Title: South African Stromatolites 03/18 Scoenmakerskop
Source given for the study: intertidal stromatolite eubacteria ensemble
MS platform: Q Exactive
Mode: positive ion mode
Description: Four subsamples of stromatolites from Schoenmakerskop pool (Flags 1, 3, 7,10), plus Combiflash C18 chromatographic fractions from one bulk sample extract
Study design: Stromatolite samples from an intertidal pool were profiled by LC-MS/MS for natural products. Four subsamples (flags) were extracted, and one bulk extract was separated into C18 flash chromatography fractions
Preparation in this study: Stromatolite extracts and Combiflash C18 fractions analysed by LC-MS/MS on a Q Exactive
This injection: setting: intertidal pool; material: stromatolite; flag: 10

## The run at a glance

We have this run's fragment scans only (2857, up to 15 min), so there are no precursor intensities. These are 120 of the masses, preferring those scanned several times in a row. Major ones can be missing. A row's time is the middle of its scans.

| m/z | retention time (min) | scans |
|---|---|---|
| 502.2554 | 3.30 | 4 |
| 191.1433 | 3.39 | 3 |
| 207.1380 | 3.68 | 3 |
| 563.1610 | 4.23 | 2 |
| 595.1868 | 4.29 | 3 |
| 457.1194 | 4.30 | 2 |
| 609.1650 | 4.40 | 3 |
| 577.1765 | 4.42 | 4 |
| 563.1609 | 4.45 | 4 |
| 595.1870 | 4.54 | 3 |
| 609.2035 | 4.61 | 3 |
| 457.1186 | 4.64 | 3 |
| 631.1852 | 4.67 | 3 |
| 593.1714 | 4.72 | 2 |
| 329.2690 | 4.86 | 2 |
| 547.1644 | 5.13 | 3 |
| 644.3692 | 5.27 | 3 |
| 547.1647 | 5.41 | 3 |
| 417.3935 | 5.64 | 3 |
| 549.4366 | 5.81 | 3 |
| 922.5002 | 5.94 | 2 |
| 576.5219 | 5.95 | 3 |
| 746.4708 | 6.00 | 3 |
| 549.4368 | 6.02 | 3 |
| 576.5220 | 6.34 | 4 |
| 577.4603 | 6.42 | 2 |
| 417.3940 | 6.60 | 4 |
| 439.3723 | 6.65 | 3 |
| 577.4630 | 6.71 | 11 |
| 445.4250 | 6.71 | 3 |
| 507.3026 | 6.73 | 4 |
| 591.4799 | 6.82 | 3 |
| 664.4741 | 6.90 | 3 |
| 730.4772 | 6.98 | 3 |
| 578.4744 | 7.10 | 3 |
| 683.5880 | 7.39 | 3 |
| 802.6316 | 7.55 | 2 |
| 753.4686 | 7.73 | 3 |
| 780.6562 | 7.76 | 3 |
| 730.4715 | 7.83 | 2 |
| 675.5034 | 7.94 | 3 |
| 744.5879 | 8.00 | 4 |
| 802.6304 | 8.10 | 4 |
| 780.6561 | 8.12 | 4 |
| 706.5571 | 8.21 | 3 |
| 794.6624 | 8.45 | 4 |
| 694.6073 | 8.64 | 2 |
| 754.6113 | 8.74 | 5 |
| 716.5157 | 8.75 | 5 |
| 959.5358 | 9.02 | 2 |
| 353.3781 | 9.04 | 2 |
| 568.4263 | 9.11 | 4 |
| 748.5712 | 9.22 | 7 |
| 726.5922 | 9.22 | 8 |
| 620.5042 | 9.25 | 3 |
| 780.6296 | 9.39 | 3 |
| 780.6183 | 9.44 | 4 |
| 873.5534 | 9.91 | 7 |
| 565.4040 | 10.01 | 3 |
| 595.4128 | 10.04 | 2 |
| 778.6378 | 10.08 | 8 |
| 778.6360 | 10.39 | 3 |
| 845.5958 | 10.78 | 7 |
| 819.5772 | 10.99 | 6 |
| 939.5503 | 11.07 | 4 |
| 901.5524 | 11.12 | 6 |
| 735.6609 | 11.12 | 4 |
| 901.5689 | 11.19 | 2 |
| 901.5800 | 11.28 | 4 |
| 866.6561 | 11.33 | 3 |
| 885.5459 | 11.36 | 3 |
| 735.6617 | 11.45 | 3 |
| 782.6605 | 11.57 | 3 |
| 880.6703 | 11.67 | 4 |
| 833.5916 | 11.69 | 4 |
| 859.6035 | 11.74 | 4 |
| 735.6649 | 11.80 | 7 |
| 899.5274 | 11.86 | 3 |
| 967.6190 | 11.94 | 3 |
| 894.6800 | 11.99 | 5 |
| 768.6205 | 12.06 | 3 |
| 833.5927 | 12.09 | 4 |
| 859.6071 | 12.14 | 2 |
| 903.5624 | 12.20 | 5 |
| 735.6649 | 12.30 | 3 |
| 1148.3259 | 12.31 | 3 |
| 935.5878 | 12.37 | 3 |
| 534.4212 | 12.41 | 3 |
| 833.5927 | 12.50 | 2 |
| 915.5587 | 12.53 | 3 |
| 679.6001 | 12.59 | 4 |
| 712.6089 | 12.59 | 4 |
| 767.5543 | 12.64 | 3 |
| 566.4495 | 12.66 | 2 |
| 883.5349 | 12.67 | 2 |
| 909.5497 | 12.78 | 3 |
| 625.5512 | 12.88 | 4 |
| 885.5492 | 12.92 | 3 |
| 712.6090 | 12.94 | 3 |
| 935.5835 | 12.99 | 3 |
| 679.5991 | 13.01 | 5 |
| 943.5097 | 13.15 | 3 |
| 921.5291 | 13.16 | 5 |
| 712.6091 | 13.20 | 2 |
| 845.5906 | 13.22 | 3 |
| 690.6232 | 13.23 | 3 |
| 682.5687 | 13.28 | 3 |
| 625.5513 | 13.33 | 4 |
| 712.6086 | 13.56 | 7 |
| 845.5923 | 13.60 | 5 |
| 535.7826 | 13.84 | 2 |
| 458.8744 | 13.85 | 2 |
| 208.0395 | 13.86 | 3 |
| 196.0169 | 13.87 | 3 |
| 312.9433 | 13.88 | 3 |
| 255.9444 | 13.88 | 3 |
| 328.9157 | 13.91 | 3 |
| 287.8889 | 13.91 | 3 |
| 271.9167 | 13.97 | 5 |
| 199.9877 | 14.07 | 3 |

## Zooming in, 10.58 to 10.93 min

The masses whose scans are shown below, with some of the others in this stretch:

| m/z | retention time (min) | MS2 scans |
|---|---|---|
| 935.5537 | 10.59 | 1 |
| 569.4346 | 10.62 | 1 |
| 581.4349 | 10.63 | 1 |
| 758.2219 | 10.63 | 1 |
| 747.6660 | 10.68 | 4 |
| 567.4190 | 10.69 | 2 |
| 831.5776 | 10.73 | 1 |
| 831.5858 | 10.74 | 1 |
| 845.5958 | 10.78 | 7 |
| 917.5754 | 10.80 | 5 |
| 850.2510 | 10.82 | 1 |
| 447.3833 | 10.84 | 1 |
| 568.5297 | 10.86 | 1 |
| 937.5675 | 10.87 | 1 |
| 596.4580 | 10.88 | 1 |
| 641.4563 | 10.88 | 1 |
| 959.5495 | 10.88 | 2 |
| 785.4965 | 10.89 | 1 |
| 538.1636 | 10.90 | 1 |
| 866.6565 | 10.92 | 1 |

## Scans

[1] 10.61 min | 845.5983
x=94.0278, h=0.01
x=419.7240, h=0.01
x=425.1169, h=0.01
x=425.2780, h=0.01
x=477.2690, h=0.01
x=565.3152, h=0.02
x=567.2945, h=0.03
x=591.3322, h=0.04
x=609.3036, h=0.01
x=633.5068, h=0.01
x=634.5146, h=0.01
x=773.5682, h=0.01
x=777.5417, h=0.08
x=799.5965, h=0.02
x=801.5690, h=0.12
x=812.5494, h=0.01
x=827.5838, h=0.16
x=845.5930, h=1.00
Tentative composition C54H77N4O4+.
Peaks: 425.1169 C30H17O3+; 565.3152 C35H41N4O3+; 567.2945 C34H39N4O4+; 591.3322 C37H43N4O3+; 633.5068 C46H65O+; 777.5417 C50H71N3O4+•; 801.5690 C52H73N4O3+ (C2H4O lost); 827.5838 C54H75N4O3+ (H2O lost); 845.5930 C54H77N4O4+ (precursor)

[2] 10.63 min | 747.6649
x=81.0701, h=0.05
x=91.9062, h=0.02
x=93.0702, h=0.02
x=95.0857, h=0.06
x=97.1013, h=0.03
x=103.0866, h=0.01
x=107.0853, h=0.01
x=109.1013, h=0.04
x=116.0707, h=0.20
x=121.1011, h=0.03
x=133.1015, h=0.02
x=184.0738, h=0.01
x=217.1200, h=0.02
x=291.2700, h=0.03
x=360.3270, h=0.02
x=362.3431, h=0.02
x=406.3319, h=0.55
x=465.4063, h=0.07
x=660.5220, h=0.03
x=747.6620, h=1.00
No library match. No confident formula. Fragments with one fitting formula: 121.1011 C9H13+, 116.0707 C5H10NO2+, 109.1013 C8H13+, 95.0857 C7H11+, 81.0701 C6H9+.

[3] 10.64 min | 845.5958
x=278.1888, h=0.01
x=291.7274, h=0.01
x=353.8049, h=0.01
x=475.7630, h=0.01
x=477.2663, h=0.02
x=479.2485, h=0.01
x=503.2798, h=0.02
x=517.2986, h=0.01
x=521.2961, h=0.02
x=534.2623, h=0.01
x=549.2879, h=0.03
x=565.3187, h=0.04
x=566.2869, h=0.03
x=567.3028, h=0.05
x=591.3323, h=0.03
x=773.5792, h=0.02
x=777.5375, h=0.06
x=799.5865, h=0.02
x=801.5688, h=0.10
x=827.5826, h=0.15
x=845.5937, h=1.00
Tentative composition C54H77N4O4+.
Peaks: 477.2663 C31H33N4O+; 503.2798 C33H35N4O+; 534.2623 C35H36NO4+; 549.2879 C34H37N4O3+; 565.3187 C35H41N4O3+; 566.2869 C34H38N4O4+•; 591.3323 C37H43N4O3+; 799.5865 C53H75N4O2+ (CH2O2 lost); 801.5688 C52H73N4O3+ (C2H4O lost); 827.5826 C54H75N4O3+ (H2O lost); 845.5937 C54H77N4O4+ (precursor)

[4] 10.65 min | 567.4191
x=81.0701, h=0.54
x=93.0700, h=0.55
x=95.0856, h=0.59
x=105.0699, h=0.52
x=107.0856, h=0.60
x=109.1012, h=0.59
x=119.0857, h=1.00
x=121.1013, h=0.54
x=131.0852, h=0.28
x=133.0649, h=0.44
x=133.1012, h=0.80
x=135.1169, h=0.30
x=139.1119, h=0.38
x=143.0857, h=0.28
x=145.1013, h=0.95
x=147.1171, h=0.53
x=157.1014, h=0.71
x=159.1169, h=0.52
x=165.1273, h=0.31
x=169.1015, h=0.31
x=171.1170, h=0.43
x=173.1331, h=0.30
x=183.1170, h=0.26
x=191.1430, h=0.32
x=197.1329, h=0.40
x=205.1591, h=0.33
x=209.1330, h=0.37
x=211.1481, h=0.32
Ion C40H55O2+, likely [M+H]+ of C40H54O2; structure open. Class: Prenol lipids.
Peaks: 81.0701 C6H9+; 93.0700 C7H9+; 95.0856 C7H11+; 105.0699 C8H9+; 107.0856 C8H11+; 109.1012 C8H13+; 119.0857 C9H11+; 121.1013 C9H13+; 131.0852 C10H11+; 133.0649 C9H9O+; 133.1012 C10H13+; 135.1169 C10H15+; 139.1119 C9H15O+; 143.0857 C11H11+; 145.1013 C11H13+; 147.1171 C11H15+; 157.1014 C12H13+; 159.1169 C12H15+; 165.1273 C11H17O+; 169.1015 C13H13+; 171.1170 C13H15+; 173.1331 C13H17+; 183.1170 C14H15+; 191.1430 C13H19O+; 197.1329 C15H17+; 205.1591 C14H21O+; 209.1330 C16H17+; 211.1481 C16H19+

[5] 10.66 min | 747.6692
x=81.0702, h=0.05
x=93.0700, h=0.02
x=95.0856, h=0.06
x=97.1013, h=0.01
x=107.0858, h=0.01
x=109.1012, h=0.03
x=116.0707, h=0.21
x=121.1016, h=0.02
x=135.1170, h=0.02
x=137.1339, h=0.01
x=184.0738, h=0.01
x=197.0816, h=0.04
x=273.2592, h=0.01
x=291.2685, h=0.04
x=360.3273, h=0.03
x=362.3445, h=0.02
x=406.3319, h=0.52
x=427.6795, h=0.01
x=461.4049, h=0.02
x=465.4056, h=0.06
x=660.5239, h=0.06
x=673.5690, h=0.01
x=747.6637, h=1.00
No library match. No confident formula. Fragments with one fitting formula: 116.0707 C5H10NO2+, 109.1012 C8H13+, 95.0856 C7H11+, 81.0702 C6H9+.

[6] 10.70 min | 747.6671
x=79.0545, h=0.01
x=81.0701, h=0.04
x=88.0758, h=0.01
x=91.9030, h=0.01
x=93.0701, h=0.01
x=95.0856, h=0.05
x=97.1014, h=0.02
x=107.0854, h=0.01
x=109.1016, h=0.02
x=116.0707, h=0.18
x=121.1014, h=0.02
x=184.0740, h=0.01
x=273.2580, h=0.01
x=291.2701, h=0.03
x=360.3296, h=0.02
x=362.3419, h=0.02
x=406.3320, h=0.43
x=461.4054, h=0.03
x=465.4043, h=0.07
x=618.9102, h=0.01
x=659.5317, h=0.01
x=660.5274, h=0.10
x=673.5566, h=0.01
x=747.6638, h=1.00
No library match. No confident formula. Fragments with one fitting formula: 116.0707 C5H10NO2+, 109.1016 C8H13+, 95.0856 C7H11+, 81.0701 C6H9+.

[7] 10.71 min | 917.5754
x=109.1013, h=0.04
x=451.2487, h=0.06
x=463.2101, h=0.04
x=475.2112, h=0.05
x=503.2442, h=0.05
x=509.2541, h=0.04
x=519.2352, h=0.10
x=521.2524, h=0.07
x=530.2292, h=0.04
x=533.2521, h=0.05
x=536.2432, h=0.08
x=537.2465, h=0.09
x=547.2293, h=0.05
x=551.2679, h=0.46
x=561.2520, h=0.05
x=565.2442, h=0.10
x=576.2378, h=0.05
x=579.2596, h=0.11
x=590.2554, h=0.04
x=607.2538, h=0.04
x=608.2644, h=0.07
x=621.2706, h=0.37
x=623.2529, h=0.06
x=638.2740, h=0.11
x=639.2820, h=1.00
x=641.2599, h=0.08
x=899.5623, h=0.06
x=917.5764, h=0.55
Tentative composition C56H77N4O7+. A better scan would help confirm this.
Peaks: 521.2524 C31H37O7+; 530.2292 C30H32N3O6+; 533.2521 C32H37O7+; 536.2432 C34H34NO5+; 551.2679 C33H35N4O4+; 561.2520 C34H33N4O4+; 565.2442 C33H33N4O5+; 576.2378 C36H34NO6+; 579.2596 C34H35N4O5+; 590.2554 C37H36NO6+; 607.2538 C35H35N4O6+; 608.2644 C37H38NO7+; 621.2706 C36H37N4O6+; 623.2529 C35H35N4O7+; 638.2740 C36H38N4O7+•; 639.2820 C36H39N4O7+; 917.5764 C56H77N4O7+ (precursor)
Chance of each structure for C56H76N4O7 [M+H]+: C=Cc1c(C)c2cc3nc(c4c5nc(cc6[nH]c(cc1[nH]2)c(C)c6CC)C(C)=C5C(=O)OC4(OC)C(=O)OC)C(CCC(=O)OCC=C(C)CCCC(C)CCCC(C)CCCC(C)C)C3C 31%; C=Cc1c2[nH]c(c1C)C=C1N=C(C(=C(O)C(=O)OC)C3=NC(=CC4=NC(=C2)C(C)=C4CC)C(C)=C3C(=O)OC)C(CCC(=O)OCC=C(C)CCCC(C)CCCC(C)CCCC(C)C)C1C 7%; none of these 62%

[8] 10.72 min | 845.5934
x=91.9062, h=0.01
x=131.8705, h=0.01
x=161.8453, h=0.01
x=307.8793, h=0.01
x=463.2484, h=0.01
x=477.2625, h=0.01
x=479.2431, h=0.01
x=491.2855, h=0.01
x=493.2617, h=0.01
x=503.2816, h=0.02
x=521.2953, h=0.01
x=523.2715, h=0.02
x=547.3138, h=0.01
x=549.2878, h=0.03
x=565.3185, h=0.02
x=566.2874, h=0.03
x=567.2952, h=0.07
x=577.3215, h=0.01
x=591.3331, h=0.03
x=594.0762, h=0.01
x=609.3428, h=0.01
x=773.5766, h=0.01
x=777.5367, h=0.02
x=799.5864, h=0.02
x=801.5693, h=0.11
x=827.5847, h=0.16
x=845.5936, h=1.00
Tentative composition C54H77N4O4+.
Peaks: 479.2431 C30H31N4O2+; 503.2816 C33H35N4O+; 523.2715 C32H35N4O3+; 549.2878 C34H37N4O3+; 565.3185 C35H41N4O3+; 566.2874 C34H38N4O4+•; 567.2952 C34H39N4O4+; 591.3331 C37H43N4O3+; 609.3428 C37H45N4O4+; 773.5766 C51H73N4O2+ (C3H4O2 lost); 799.5864 C53H75N4O2+ (CH2O2 lost); 801.5693 C52H73N4O3+ (C2H4O lost); 827.5847 C54H75N4O3+ (H2O lost); 845.5936 C54H77N4O4+ (precursor)

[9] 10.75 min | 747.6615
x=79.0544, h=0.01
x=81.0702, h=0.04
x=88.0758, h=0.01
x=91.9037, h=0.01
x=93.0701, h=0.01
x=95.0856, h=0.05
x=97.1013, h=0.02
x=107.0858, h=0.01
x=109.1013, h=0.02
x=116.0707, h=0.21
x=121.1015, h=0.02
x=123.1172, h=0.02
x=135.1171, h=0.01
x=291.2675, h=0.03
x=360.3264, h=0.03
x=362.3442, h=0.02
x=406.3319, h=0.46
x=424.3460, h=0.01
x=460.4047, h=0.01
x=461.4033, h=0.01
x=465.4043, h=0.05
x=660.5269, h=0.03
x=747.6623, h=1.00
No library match. Tentative formulas, best first: C46H87N2O5+, score 0.32. Fragments with one fitting formula: 116.0707 C5H10NO2+, 109.1013 C8H13+, 95.0856 C7H11+, 81.0702 C6H9+.

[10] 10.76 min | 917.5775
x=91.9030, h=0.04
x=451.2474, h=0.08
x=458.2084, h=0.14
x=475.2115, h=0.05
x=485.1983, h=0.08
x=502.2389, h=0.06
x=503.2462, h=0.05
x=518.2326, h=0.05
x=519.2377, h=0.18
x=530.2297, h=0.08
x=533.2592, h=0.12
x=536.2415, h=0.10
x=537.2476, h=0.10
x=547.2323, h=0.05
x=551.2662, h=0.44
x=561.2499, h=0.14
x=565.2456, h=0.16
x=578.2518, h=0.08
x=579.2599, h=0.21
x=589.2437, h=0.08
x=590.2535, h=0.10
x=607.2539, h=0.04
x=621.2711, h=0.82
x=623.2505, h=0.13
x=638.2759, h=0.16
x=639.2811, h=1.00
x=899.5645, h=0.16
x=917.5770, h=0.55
Tentative composition C56H77N4O7+. A better scan would help confirm this.
Peaks: 451.2474 C28H35O5+; 458.2084 C27H28N3O4+; 502.2389 C34H32NO3+; 518.2326 C34H32NO4+; 530.2297 C30H32N3O6+; 533.2592 C35H35NO4+•; 551.2662 C33H35N4O4+; 561.2499 C34H33N4O4+; 565.2456 C33H33N4O5+; 578.2518 C36H36NO6+; 579.2599 C34H35N4O5+; 589.2437 C35H33N4O5+; 590.2535 C37H36NO6+; 607.2539 C35H35N4O6+; 621.2711 C36H37N4O6+; 623.2505 C35H35N4O7+; 638.2759 C36H38N4O7+•; 639.2811 C36H39N4O7+; 899.5645 C56H75N4O6+ (H2O lost); 917.5770 C56H77N4O7+ (precursor)
Chance of each structure for C56H76N4O7 [M+H]+: C=Cc1c(C)c2cc3nc(c4c5nc(cc6[nH]c(cc1[nH]2)c(C)c6CC)C(C)=C5C(=O)OC4(OC)C(=O)OC)C(CCC(=O)OCC=C(C)CCCC(C)CCCC(C)CCCC(C)C)C3C 31%; C=Cc1c2[nH]c(c1C)C=C1N=C(C(=C(O)C(=O)OC)C3=NC(=CC4=NC(=C2)C(C)=C4CC)C(C)=C3C(=O)OC)C(CCC(=O)OCC=C(C)CCCC(C)CCCC(C)CCCC(C)C)C1C 7%; none of these 62%

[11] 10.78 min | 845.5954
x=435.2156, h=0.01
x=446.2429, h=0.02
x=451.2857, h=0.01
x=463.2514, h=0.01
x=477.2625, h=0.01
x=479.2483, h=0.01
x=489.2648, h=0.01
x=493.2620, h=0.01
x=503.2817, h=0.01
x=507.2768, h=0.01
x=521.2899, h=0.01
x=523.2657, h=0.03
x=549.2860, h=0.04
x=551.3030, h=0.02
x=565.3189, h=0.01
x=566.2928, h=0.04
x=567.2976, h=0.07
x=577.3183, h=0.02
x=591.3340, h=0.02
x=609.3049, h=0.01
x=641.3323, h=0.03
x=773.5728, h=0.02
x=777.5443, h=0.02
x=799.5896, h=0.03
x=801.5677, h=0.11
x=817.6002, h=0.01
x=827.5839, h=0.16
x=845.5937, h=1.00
Tentative composition C54H77N4O4+.
Peaks: 446.2429 C27H32N3O3+; 489.2648 C32H33N4O+; 503.2817 C33H35N4O+; 507.2768 C32H35N4O2+; 521.2899 C33H37N4O2+; 549.2860 C34H37N4O3+; 551.3030 C34H39N4O3+; 565.3189 C35H41N4O3+; 567.2976 C34H39N4O4+; 577.3183 C36H41N4O3+; 591.3340 C37H43N4O3+; 773.5728 C51H73N4O2+ (C3H4O2 lost); 799.5896 C53H75N4O2+ (CH2O2 lost); 801.5677 C52H73N4O3+ (C2H4O lost); 817.6002 C53H77N4O3+ (CO lost); 827.5839 C54H75N4O3+ (H2O lost); 845.5937 C54H77N4O4+ (precursor)

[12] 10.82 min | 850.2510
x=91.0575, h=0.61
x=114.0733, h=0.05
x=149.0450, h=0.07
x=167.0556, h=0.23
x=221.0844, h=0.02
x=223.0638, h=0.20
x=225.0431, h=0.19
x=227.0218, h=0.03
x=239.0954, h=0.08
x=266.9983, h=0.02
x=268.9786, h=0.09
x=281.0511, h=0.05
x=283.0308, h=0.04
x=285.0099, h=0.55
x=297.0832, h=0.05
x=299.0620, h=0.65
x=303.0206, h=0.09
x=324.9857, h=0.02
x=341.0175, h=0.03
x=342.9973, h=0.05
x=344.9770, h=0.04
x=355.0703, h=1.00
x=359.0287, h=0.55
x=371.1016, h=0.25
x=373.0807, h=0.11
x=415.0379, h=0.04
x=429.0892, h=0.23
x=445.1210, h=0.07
Likely siloxane background ion.

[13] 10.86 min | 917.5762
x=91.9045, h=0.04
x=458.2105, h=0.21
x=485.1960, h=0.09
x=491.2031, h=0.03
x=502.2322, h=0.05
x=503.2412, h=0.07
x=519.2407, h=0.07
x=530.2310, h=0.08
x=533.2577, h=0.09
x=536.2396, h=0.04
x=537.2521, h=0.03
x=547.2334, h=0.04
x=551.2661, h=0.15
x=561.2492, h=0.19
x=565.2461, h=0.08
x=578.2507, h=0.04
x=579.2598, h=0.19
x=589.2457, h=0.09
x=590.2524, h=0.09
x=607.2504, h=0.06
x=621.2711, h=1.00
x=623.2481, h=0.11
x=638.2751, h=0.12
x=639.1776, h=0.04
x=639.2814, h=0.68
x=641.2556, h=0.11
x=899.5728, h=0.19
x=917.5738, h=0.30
Tentative composition C56H77N4O7+.
Peaks: 502.2322 C29H32N3O5+; 533.2577 C33H33N4O3+; 547.2334 C33H31N4O4+; 551.2661 C33H35N4O4+; 561.2492 C34H33N4O4+; 565.2461 C33H33N4O5+; 579.2598 C34H35N4O5+; 589.2457 C35H33N4O5+; 590.2524 C37H36NO6+; 621.2711 C36H37N4O6+; 623.2481 C35H35N4O7+; 638.2751 C36H38N4O7+•; 639.2814 C36H39N4O7+; 899.5728 C56H75N4O6+ (H2O lost); 917.5738 C56H77N4O7+ (precursor)
Chance of each structure for C56H76N4O7 [M+H]+: C=Cc1c(C)c2cc3nc(c4c5nc(cc6[nH]c(cc1[nH]2)c(C)c6CC)C(C)=C5C(=O)OC4(OC)C(=O)OC)C(CCC(=O)OCC=C(C)CCCC(C)CCCC(C)CCCC(C)C)C3C 5%; C=Cc1c2[nH]c(c1C)C=C1N=C(C(=C(O)C(=O)OC)C3=NC(=CC4=NC(=C2)C(C)=C4CC)C(C)=C3C(=O)OC)C(CCC(=O)OCC=C(C)CCCC(C)CCCC(C)CCCC(C)C)C1C 5%; none of these 90%

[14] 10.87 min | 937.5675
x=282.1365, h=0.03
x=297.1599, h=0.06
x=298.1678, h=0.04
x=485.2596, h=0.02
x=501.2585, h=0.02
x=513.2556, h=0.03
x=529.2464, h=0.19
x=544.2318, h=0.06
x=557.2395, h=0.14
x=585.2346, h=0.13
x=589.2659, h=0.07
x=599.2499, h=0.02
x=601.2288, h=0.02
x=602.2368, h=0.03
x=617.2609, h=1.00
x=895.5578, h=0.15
Tentative composition C55H77N4O9+. This ion alone may not settle the call.
Peaks: 297.1599 C18H21N2O2+; 557.2395 C31H33N4O6+; 585.2346 C32H33N4O7+; 589.2659 C32H37N4O7+; 617.2609 C33H37N4O8+; 895.5578 C53H75N4O8+ (C2H2O lost)

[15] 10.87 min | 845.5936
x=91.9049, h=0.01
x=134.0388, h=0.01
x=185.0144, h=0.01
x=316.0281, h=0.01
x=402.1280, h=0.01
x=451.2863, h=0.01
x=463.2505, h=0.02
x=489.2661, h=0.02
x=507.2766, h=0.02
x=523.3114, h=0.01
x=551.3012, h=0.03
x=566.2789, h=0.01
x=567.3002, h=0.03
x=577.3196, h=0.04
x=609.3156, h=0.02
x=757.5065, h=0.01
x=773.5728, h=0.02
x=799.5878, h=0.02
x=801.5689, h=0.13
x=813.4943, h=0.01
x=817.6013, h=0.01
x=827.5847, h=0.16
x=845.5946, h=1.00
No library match. No confident formula. Neutral losses: H2O to 827.5847, CH2O2 to 799.5878.

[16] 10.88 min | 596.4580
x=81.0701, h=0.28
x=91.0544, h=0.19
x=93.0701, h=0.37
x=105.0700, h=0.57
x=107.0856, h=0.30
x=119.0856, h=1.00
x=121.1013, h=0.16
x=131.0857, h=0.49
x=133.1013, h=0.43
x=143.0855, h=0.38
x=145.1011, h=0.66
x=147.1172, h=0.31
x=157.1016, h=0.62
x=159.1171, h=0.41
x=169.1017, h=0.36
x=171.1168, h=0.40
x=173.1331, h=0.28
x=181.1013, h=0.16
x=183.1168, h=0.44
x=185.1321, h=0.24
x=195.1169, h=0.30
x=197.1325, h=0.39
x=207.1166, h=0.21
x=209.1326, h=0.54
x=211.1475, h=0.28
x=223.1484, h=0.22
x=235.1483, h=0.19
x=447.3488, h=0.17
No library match. Tentative formulas, best first: C40H58N3O+, score 0.14. Fragments with one fitting formula: 173.1331 C13H17+, 171.1168 C13H15+, 169.1017 C13H13+, 159.1171 C12H15+, 157.1016 C12H13+, 147.1172 C11H15+, 145.1011 C11H13+, 143.0855 C11H11+, 133.1013 C10H13+, 131.0857 C10H11+, 121.1013 C9H13+, 119.0856 C9H11+, 107.0856 C8H11+, 105.0700 C8H9+, 93.0701 C7H9+, 91.0544 C7H7+, 81.0701 C6H9+.

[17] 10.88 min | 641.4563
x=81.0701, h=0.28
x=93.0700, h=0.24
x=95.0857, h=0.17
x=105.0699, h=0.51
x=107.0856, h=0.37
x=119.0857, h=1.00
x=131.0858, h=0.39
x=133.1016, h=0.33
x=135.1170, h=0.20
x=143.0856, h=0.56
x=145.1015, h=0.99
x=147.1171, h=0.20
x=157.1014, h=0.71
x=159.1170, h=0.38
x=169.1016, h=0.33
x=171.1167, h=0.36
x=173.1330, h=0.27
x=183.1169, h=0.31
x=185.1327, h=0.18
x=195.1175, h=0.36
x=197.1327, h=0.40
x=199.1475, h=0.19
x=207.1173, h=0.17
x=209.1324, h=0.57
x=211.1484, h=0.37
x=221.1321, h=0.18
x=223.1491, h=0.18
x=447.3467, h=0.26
Tentative composition C43H61O4+.
Peaks: 81.0701 C6H9+; 93.0700 C7H9+; 95.0857 C7H11+; 105.0699 C8H9+; 107.0856 C8H11+; 119.0857 C9H11+; 131.0858 C10H11+; 133.1016 C10H13+; 135.1170 C10H15+; 143.0856 C11H11+; 145.1015 C11H13+; 147.1171 C11H15+; 157.1014 C12H13+; 159.1170 C12H15+; 169.1016 C13H13+; 171.1167 C13H15+; 173.1330 C13H17+; 183.1169 C14H15+; 185.1327 C14H17+; 195.1175 C15H15+; 197.1327 C15H17+; 199.1475 C15H19+; 207.1173 C16H15+; 209.1324 C16H17+; 211.1484 C16H19+; 221.1321 C17H17+; 223.1491 C17H19+; 447.3467 C28H47O4+

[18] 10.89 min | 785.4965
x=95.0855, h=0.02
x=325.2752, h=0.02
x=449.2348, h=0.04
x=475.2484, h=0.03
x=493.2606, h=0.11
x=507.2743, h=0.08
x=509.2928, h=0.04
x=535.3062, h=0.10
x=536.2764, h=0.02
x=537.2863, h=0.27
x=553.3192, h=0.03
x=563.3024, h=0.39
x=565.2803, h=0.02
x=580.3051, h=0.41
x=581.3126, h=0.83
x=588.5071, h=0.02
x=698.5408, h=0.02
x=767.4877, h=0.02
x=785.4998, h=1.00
Ion C50H65N4O4+, likely [M+H]+ of C50H64N4O4; structure open. Class: Tetrapyrroles and derivatives.
Peaks: 449.2348 C29H29N4O+; 475.2484 C31H31N4O+; 493.2606 C31H33N4O2+; 507.2743 C32H35N4O2+; 509.2928 C32H37N4O2+; 535.3062 C34H39N4O2+; 537.2863 C33H37N4O3+; 563.3024 C35H39N4O3+; 580.3051 C35H40N4O4+•; 581.3126 C35H41N4O4+; 785.4998 C50H65N4O4+ (precursor)
Chance of each structure for C50H64N4O4 [M+H]+: CCCC1=C(C)c2cc3nc(cc4[nH]c(c5c6[nH]c(cc1n2)c(CC)c6C(O)=C5)C(CCC(=O)OCC=C(C)CCC=C(C)CCC=C(C)C)C4C)C(C)=C3C(C)O 26%; CCC1=C(C)c2cc3[nH]c(c(C)c4nc(c5c6[nH]c(cc1n2)c(CC)c6C(=O)C5)C(CCC(=O)OCC=C(C)CCC=C(C)CCC=C(C)C)C4C)c(C)c3C(C)O 24%; CC(C)=CCCC(C)=CCCC(C)=CCOC(=O)CCC1c2nc(cc3[nH]c(cc4nc(cc5[nH]c6c2CC(=O)c6c5C)C(CC(C)C)=C4C)c(C(C)O)c3C)C1C 7%; none of these 43%

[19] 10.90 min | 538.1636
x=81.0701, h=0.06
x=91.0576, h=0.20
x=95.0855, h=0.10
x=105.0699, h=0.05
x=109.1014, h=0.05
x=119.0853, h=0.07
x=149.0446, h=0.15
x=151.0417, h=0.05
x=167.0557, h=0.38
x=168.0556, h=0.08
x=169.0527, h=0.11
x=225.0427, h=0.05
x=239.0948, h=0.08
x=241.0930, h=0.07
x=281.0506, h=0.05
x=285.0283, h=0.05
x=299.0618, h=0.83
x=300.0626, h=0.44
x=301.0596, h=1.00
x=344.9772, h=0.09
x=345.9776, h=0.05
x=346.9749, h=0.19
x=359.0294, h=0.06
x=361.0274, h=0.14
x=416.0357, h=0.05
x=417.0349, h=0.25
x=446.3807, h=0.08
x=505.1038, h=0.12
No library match. No confident formula. Fragments with one fitting formula: 168.0556 C10H6N3+, 119.0853 C9H11+, 95.0855 C7H11+, 81.0701 C6H9+.

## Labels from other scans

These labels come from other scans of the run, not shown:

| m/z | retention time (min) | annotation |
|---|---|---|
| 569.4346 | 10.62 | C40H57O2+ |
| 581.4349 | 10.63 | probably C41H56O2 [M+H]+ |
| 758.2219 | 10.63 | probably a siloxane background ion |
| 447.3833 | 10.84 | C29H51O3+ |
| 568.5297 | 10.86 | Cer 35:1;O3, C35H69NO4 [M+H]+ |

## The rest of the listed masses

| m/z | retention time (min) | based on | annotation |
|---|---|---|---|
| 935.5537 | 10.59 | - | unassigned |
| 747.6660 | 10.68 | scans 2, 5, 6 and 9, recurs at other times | unassigned (perhaps background, or a peak's tail) |
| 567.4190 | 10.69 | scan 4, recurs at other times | probably C40H54O2 [M+H]+ (perhaps background, or a peak's tail) |
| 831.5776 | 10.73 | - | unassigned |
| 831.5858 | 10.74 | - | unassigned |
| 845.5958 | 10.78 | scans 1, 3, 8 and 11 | tentatively C54H77N4O4+ |
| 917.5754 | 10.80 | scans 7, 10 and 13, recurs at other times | tentatively C56H77N4O7+ (perhaps background, or a peak's tail) |
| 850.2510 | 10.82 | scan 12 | probably a siloxane background ion |
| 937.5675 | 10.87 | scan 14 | tentatively C55H77N4O9+ |
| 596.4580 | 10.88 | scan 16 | unassigned |
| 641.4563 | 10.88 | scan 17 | tentatively C43H61O4+ |
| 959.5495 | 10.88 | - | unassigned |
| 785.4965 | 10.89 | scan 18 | probably C50H64N4O4 [M+H]+ |
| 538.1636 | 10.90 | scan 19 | unassigned |
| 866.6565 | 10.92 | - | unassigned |